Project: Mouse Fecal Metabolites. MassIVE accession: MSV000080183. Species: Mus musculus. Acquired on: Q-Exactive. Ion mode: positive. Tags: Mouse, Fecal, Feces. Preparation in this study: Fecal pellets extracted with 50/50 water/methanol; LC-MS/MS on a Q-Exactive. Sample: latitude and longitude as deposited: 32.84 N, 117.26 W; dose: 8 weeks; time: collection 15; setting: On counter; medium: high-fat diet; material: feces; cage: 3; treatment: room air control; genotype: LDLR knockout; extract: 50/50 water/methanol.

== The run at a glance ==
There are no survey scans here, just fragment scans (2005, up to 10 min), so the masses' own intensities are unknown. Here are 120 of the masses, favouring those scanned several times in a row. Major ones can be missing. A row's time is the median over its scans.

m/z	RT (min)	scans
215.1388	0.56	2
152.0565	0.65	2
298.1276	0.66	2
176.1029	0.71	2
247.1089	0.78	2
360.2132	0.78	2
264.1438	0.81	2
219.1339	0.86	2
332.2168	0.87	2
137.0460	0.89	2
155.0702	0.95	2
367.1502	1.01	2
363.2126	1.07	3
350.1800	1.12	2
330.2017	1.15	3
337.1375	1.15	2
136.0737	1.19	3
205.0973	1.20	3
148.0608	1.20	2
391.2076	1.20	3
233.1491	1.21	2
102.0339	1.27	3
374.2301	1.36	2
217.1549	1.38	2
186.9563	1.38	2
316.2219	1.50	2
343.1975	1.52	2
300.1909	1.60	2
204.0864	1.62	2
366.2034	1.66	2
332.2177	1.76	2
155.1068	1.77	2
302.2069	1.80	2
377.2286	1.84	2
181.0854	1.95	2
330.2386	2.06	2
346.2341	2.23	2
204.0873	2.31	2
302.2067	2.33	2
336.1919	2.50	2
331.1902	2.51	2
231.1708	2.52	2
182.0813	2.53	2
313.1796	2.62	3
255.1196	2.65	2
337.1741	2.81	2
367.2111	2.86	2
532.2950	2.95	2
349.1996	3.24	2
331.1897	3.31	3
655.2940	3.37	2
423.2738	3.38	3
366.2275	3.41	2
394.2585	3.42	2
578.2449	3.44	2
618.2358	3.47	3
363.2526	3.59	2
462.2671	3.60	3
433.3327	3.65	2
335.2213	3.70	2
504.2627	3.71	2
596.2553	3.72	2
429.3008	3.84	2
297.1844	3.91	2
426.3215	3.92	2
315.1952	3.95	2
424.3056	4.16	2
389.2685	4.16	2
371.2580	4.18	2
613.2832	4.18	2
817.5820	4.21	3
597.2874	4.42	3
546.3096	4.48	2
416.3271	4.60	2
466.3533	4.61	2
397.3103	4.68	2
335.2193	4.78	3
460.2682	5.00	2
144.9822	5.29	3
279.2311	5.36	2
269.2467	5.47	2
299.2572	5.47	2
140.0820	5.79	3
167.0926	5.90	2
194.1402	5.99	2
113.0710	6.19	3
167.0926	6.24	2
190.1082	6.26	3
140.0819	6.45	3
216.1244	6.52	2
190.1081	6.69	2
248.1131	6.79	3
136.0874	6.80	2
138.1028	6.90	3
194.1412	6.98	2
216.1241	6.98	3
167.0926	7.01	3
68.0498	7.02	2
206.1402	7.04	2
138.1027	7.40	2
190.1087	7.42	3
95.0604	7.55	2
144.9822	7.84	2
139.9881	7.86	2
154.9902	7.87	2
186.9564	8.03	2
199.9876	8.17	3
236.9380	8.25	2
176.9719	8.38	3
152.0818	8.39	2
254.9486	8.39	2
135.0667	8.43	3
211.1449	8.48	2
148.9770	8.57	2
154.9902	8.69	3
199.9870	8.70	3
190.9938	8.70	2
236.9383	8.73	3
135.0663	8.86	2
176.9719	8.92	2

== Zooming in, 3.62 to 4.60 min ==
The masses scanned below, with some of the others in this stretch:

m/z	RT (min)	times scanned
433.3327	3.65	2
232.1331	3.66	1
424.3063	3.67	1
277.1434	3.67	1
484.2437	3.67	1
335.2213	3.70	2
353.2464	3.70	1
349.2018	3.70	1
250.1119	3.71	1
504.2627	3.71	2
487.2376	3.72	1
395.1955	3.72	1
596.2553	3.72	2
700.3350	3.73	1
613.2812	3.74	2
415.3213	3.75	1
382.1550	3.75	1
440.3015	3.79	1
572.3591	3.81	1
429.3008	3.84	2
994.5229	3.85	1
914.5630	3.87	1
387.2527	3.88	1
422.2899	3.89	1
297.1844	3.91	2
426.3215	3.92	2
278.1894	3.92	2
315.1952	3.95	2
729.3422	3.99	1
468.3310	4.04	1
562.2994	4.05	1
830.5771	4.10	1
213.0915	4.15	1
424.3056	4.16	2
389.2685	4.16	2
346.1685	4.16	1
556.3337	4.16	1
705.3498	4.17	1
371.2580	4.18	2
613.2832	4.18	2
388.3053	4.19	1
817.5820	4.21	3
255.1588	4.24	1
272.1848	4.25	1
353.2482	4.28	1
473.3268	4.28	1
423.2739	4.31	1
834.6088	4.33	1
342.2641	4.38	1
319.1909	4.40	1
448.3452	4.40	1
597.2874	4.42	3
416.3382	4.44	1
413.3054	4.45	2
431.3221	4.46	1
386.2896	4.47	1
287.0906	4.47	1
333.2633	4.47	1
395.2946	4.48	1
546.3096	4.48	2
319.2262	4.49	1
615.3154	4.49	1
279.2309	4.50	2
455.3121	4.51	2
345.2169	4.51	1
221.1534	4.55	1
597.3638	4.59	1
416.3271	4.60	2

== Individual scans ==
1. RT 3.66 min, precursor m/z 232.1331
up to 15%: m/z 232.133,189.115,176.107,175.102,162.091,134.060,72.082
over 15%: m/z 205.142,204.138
Composition C14H18NO2+; not identified further.

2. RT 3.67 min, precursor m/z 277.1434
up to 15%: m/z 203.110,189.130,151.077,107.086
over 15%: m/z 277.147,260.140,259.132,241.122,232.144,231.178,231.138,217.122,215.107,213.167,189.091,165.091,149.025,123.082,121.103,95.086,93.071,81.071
C16H21O4+; most likely C16H20O4 as [M+H]+. No structure assigned.
Chance of each structure: 0.21 CC1=C(C)C(=O)C(CCC2(C)CCC(=O)O2)=C(C)C1=O as [M+H]+; 0.16 CC(=CCC1=C(C)C(=O)C(C)=C(C)C1=O)CCC(=O)O as [M+H]+; 0.07 Tocopheronic acid, CC1=C(C)C(=O)C(CCC(C)(O)CCC(=O)O)=C(C)C1=O as [M+H-H2O]+; 0.56 not listed

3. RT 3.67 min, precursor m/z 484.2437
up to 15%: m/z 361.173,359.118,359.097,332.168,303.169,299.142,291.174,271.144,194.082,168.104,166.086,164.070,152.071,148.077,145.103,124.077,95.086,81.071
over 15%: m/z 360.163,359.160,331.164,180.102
C26H34N3O6+; most likely C26H33N3O6 as [M+H]+. No structure assigned. Class: Tetrapyrroles and derivatives.

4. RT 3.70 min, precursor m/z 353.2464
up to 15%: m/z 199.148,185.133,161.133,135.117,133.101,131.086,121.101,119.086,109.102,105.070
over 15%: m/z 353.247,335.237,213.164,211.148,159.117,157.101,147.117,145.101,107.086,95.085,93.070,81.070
Composition C24H33O2+; not identified further. Class: Steroids and steroid derivatives. May be an in-source fragment.

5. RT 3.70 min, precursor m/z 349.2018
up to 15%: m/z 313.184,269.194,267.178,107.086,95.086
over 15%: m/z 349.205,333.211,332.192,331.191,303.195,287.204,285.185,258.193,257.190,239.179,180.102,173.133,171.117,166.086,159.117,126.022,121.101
C20H29O5+; most likely C20H28O5 as [M+H]+. No structure assigned.

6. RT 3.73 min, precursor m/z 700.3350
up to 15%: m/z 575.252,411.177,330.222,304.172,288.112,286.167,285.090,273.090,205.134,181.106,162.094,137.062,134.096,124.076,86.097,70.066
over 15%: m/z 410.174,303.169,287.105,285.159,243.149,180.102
C35H50N5O8S+; most likely C35H49N5O8S as [M+H]+. No structure assigned. Class: Tetrapyrroles and derivatives.
Chance of each structure for C35H49N5O8S [M+H]+: 0.06 CCC1=C(C)C(Cc2[nH]c(Cc3[nH]c(CC4NC(=O)C(C)=C4CC)c(C)c3CCC(=O)O)c(CCC(=O)NCCS(=O)(=O)O)c2C)NC1=O (in silico); 0.05 CCC1=C(C)C(Cc2[nH]c(Cc3[nH]c(CC4NC(=O)C(C)=C4CC)c(C)c3CCC(=O)NCCS(=O)(=O)O)c(CCC(=O)O)c2C)NC1=O (in silico); 0.89 not listed

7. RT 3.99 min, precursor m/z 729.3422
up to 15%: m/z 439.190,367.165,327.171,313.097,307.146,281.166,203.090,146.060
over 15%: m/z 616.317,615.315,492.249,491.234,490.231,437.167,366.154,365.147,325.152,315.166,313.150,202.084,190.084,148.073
Formula candidates: C41H49N2O10+ 0.10.

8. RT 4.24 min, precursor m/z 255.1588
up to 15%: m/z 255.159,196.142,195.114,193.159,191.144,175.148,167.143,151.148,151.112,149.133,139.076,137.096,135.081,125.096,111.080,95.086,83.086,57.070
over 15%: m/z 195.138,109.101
C14H23O4+; most likely C14H22O4 as [M+H]+. No structure assigned.

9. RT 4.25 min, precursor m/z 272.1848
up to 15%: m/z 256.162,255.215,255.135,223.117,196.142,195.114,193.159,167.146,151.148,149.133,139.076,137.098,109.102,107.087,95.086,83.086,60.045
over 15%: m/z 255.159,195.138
Elutes with scan 8, and together they fit one molecule, C14H22O4, as [M+H]+ there and [M+NH4]+ here. That would make the ion C14H26NO4+.
Chance of each structure for C14H22O4 [M+NH4]+: 0.17 CCC1(C(C)C)OC(=O)C(=C(C)OC(C)=O)C1C; 0.06 CC(C)(C)CC(C)(C)C1=CC(=O)OC1CC(=O)O; 0.05 CCC1(CC)OC(=O)C(=C(C)OC(C)=O)C1(C)C; 0.72 not listed

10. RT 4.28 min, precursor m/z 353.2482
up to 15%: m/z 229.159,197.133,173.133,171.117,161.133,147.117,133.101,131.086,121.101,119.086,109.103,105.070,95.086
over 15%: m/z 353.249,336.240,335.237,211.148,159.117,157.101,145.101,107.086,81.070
Composition C24H33O2+; not identified further. Class: Steroids and steroid derivatives.

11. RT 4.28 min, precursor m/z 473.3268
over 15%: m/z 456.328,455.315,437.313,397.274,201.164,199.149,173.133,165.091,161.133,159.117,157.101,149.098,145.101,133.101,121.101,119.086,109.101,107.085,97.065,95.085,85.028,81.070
Composition C29H45O5+; not identified further.

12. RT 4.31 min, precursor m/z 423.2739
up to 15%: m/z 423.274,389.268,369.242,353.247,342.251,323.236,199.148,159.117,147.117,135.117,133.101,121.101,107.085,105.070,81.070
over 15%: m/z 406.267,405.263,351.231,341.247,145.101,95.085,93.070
C24H39O6+; most likely C24H38O6 as [M+H]+. No structure assigned.

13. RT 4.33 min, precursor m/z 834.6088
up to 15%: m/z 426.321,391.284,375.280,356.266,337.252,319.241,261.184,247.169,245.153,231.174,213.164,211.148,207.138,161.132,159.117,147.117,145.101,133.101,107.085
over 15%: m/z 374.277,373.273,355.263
Composition C48H84NO10+; not identified further.

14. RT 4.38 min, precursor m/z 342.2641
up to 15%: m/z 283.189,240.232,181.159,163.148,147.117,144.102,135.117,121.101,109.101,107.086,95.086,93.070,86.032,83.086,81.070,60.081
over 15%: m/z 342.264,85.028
acylcarnitine; CAR 12:1; C19H35NO4; [M+H]+.

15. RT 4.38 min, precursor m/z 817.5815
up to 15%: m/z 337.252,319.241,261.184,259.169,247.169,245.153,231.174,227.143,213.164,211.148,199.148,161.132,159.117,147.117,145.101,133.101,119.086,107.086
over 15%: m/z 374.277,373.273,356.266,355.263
Composition C48H81O10+; not identified further. Class: Steroids and steroid derivatives.

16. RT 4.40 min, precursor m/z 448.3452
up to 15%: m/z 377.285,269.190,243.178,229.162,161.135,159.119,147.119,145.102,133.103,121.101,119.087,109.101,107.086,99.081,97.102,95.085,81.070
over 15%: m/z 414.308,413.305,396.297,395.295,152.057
[M+NH4]+ of C27H42O4; a weak lead is CC(CCCC(C)C1CCC2C3C(O)CC4=CC(=O)CCC4(C)C3CCC12C)C(=O)O or something close to it. Class: Steroids and steroid derivatives.
Chance of each structure for C27H42O4 [M+NH4]+: 0.27 CC(CCCC(C)C1CCC2C3C(O)CC4=CC(=O)CCC4(C)C3CCC12C)C(=O)O; 0.73 not listed

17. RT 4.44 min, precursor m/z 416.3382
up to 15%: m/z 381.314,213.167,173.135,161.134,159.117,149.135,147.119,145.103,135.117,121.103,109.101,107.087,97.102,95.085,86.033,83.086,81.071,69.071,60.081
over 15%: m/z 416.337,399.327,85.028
acylcarnitine; CAR 16:0;O; C23H45NO5; [M+H]+.

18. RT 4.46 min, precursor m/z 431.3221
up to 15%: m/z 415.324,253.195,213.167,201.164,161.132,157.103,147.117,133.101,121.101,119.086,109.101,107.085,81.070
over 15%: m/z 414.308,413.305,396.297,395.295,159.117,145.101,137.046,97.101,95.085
Elutes with scan 16, and together they fit one molecule, C27H42O4, as [M+NH4]+ there and [M+H]+ here. From this scan alone: Fragments with one fitting formula: 159.117 C12H15+, 145.101 C11H13+, 107.085 C8H11+, 97.101 C7H13+, 95.085 C7H11+.

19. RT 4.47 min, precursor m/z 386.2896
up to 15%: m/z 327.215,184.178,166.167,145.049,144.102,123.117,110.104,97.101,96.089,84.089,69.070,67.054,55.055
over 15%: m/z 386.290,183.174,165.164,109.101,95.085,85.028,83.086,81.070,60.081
C21H40NO5+; most likely C21H39NO5 as [M+H]+. No structure assigned.

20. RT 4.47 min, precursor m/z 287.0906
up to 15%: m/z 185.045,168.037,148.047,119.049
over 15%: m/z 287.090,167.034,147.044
Level 2: Sakuranetin | C16H14O5 | [M+H]+ | COc1cc(O)c2c(c1)OC(c1ccc(O)cc1)CC2=O. Belongs to Flavonoids.

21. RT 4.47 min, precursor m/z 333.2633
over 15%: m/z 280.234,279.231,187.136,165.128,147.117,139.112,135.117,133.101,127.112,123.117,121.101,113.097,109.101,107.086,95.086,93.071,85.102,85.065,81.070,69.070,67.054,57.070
C18H37O5+; most likely C18H36O5 as [M+H]+. No structure assigned. Class: Fatty Acyls.
Chance of each structure for C18H36O5 [M+H]+: 0.09 9,11,12-trihydroxyoctadecanoic acid, CCCCCCC(O)C(O)CC(O)CCCCCCCC(=O)O; 0.06 10,11,12-trihydroxyoctadecanoic acid, CCCCCCC(O)C(O)C(O)CCCCCCCCC(=O)O; 0.05 9,10,12-trihydroxyoctadecanoic acid, CCCCCCC(O)CC(O)C(O)CCCCCCCC(=O)O; 0.80 not listed

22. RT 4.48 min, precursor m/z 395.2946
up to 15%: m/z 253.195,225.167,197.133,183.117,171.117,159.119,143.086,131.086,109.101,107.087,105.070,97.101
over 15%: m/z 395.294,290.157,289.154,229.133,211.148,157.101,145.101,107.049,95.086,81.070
Composition C27H39O2+; not identified further. Class: Steroids and steroid derivatives.
Chance of each structure for C27H40O3 [M+H-H2O]+: 0.14 Calcipotriol, C=C1C(=CC=C2CCCC3(C)C2CCC3C(C)C=CC(O)C2CC2)CC(O)CC1O; 0.86 not listed

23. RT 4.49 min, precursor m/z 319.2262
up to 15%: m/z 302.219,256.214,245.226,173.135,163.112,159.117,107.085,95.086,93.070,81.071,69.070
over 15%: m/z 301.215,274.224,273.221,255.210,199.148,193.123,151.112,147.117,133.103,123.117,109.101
Composition C20H31O3+; not identified further. Class: Prenol lipids.

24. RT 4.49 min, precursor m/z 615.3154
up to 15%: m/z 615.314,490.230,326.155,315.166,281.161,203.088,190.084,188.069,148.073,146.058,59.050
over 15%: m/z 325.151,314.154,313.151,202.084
[M+Na]+ of C33H44N4O6, probably Urobilinogen, CCC1=C(C)C(Cc2[nH]c(Cc3[nH]c(CC4NC(=O)C(C)=C4CC)c(C)c3CCC(=O)O)c(CCC(=O)O)c2C)NC1=O. Class: Tetrapyrroles and derivatives.
Chance of each structure for C33H44N4O6 [M+Na]+: 0.73 Urobilinogen, CCC1=C(C)C(Cc2[nH]c(Cc3[nH]c(CC4NC(=O)C(C)=C4CC)c(C)c3CCC(=O)O)c(CCC(=O)O)c2C)NC1=O; 0.08 CCC1=C(C)C(Cc2[nH]c(Cc3[nH]c(CC4NC(=O)C(CC)=C4C)c(C)c3CCC(=O)O)c(CCC(=O)O)c2C)NC1=O; 0.19 not listed

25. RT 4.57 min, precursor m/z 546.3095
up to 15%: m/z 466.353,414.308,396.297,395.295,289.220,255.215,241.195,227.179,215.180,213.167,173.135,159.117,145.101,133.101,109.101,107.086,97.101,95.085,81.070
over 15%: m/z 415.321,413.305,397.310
Ion formula probably C27H48NO8S+. This scan alone may not settle the call.

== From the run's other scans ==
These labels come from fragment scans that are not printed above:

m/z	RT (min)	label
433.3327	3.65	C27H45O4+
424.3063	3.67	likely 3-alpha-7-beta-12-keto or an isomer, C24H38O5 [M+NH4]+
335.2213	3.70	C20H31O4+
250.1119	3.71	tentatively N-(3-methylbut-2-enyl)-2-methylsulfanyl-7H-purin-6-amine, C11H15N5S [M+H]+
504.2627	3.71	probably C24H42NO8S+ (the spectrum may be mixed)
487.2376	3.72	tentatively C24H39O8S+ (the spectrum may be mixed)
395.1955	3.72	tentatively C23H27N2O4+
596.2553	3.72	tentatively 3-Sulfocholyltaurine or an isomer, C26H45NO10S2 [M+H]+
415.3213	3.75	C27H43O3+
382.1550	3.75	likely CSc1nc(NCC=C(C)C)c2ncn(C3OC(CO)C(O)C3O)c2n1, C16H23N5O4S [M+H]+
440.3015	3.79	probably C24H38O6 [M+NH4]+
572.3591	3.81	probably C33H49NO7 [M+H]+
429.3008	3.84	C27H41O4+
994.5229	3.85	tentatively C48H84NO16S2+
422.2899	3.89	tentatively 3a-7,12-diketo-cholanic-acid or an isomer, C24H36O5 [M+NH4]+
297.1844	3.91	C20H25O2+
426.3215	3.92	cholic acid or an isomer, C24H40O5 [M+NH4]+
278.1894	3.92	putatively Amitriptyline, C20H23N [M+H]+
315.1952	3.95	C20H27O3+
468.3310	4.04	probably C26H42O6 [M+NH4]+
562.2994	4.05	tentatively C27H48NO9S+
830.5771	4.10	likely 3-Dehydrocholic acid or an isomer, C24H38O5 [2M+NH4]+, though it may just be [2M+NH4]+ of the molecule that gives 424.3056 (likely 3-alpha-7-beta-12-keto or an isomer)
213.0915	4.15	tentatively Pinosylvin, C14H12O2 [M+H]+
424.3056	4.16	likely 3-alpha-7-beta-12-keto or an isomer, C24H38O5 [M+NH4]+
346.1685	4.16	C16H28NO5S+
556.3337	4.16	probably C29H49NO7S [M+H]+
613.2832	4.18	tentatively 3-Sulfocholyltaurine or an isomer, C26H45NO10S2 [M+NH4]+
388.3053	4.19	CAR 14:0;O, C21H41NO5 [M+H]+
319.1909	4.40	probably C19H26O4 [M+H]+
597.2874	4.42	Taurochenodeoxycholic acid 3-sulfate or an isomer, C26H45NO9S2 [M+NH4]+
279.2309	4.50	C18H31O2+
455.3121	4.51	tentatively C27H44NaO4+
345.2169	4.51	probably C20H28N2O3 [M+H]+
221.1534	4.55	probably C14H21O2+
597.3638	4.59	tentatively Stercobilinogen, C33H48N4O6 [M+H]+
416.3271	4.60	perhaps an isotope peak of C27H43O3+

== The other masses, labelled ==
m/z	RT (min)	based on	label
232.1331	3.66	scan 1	C14H18NO2+
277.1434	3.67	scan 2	probably C16H20O4 [M+H]+
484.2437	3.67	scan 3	probably C26H33N3O6 [M+H]+
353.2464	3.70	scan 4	C24H33O2+
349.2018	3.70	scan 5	probably C20H28O5 [M+H]+
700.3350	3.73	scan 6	probably C35H49N5O8S [M+H]+
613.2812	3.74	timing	probably [M+NH4]+ of the molecule that gives 596.2553 (tentatively 3-Sulfocholyltaurine or an isomer)
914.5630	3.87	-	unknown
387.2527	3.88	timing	probably [M+H-H2O]+ of the molecule that gives 422.2899 (tentatively 3a-7,12-diketo-cholanic-acid or an isomer)
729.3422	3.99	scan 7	unknown
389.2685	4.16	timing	probably [M+H-H2O]+ of the molecule that gives 424.3056 (likely 3-alpha-7-beta-12-keto or an isomer)
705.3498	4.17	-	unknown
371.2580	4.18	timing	probably [M+H-2H2O]+ of the molecule that gives 424.3056 (likely 3-alpha-7-beta-12-keto or an isomer)
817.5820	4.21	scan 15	C48H81O10+
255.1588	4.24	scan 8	probably C14H22O4 [M+H]+
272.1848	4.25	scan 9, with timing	probably [M+NH4]+ of the molecule that gives 255.1588 (C14H22O4)
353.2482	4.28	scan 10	C24H33O2+
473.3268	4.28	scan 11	C29H45O5+
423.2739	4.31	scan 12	probably C24H38O6 [M+H]+
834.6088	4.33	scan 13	C48H84NO10+
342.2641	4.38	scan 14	CAR 12:1, C19H35NO4 [M+H]+
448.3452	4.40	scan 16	tentatively CC(CCCC(C)C1CCC2C3C(O)CC4=CC(=O)CCC4(C)C3CCC12C)C(=O)O or an isomer, C27H42O4 [M+NH4]+
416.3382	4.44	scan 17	CAR 16:0;O, C23H45NO5 [M+H]+
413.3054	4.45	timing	probably [M+H-H2O]+ of the molecule that gives 448.3452 (C27H42O4)
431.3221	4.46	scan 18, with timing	probably [M+H]+ of the molecule that gives 448.3452 (C27H42O4)
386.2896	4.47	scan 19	probably C21H39NO5 [M+H]+
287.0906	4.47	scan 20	putatively Sakuranetin, C16H14O5 [M+H]+
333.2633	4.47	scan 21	probably C18H36O5 [M+H]+
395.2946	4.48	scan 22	C27H39O2+
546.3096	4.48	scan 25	tentatively C27H48NO8S+
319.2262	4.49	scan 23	C20H31O3+
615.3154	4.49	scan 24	likely Urobilinogen, C33H44N4O6 [M+Na]+

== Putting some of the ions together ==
- At 3.72 min, 2 masses probably come from one molecule, tentatively 3-Sulfocholyltaurine or an isomer (C26H45NO10S2): 596.2553 [M+H]+ and 613.2812 [M+NH4]+.
- At 3.89 min, 2 masses probably come from one molecule, tentatively 3a-7,12-diketo-cholanic-acid or an isomer (C24H36O5): 422.2899 [M+NH4]+ and 387.2527 [M+H-H2O]+.
- At 4.16 min, 3 masses probably come from one molecule, likely 3-alpha-7-beta-12-keto or an isomer (C24H38O5): 424.3056 [M+NH4]+, 389.2685 [M+H-H2O]+ and 371.2580 [M+H-2H2O]+.
- At 4.24 min, 2 masses probably come from one molecule, C14H22O4: 255.1588 [M+H]+ and 272.1848 [M+NH4]+.
- At 4.40 min, 3 masses probably come from one molecule, tentatively CC(CCCC(C)C1CCC2C3C(O)CC4=CC(=O)CCC4(C)C3CCC12C)C(=O)O or an isomer (C27H42O4): 448.3452 [M+NH4]+, 431.3221 [M+H]+ and 413.3054 [M+H-H2O]+.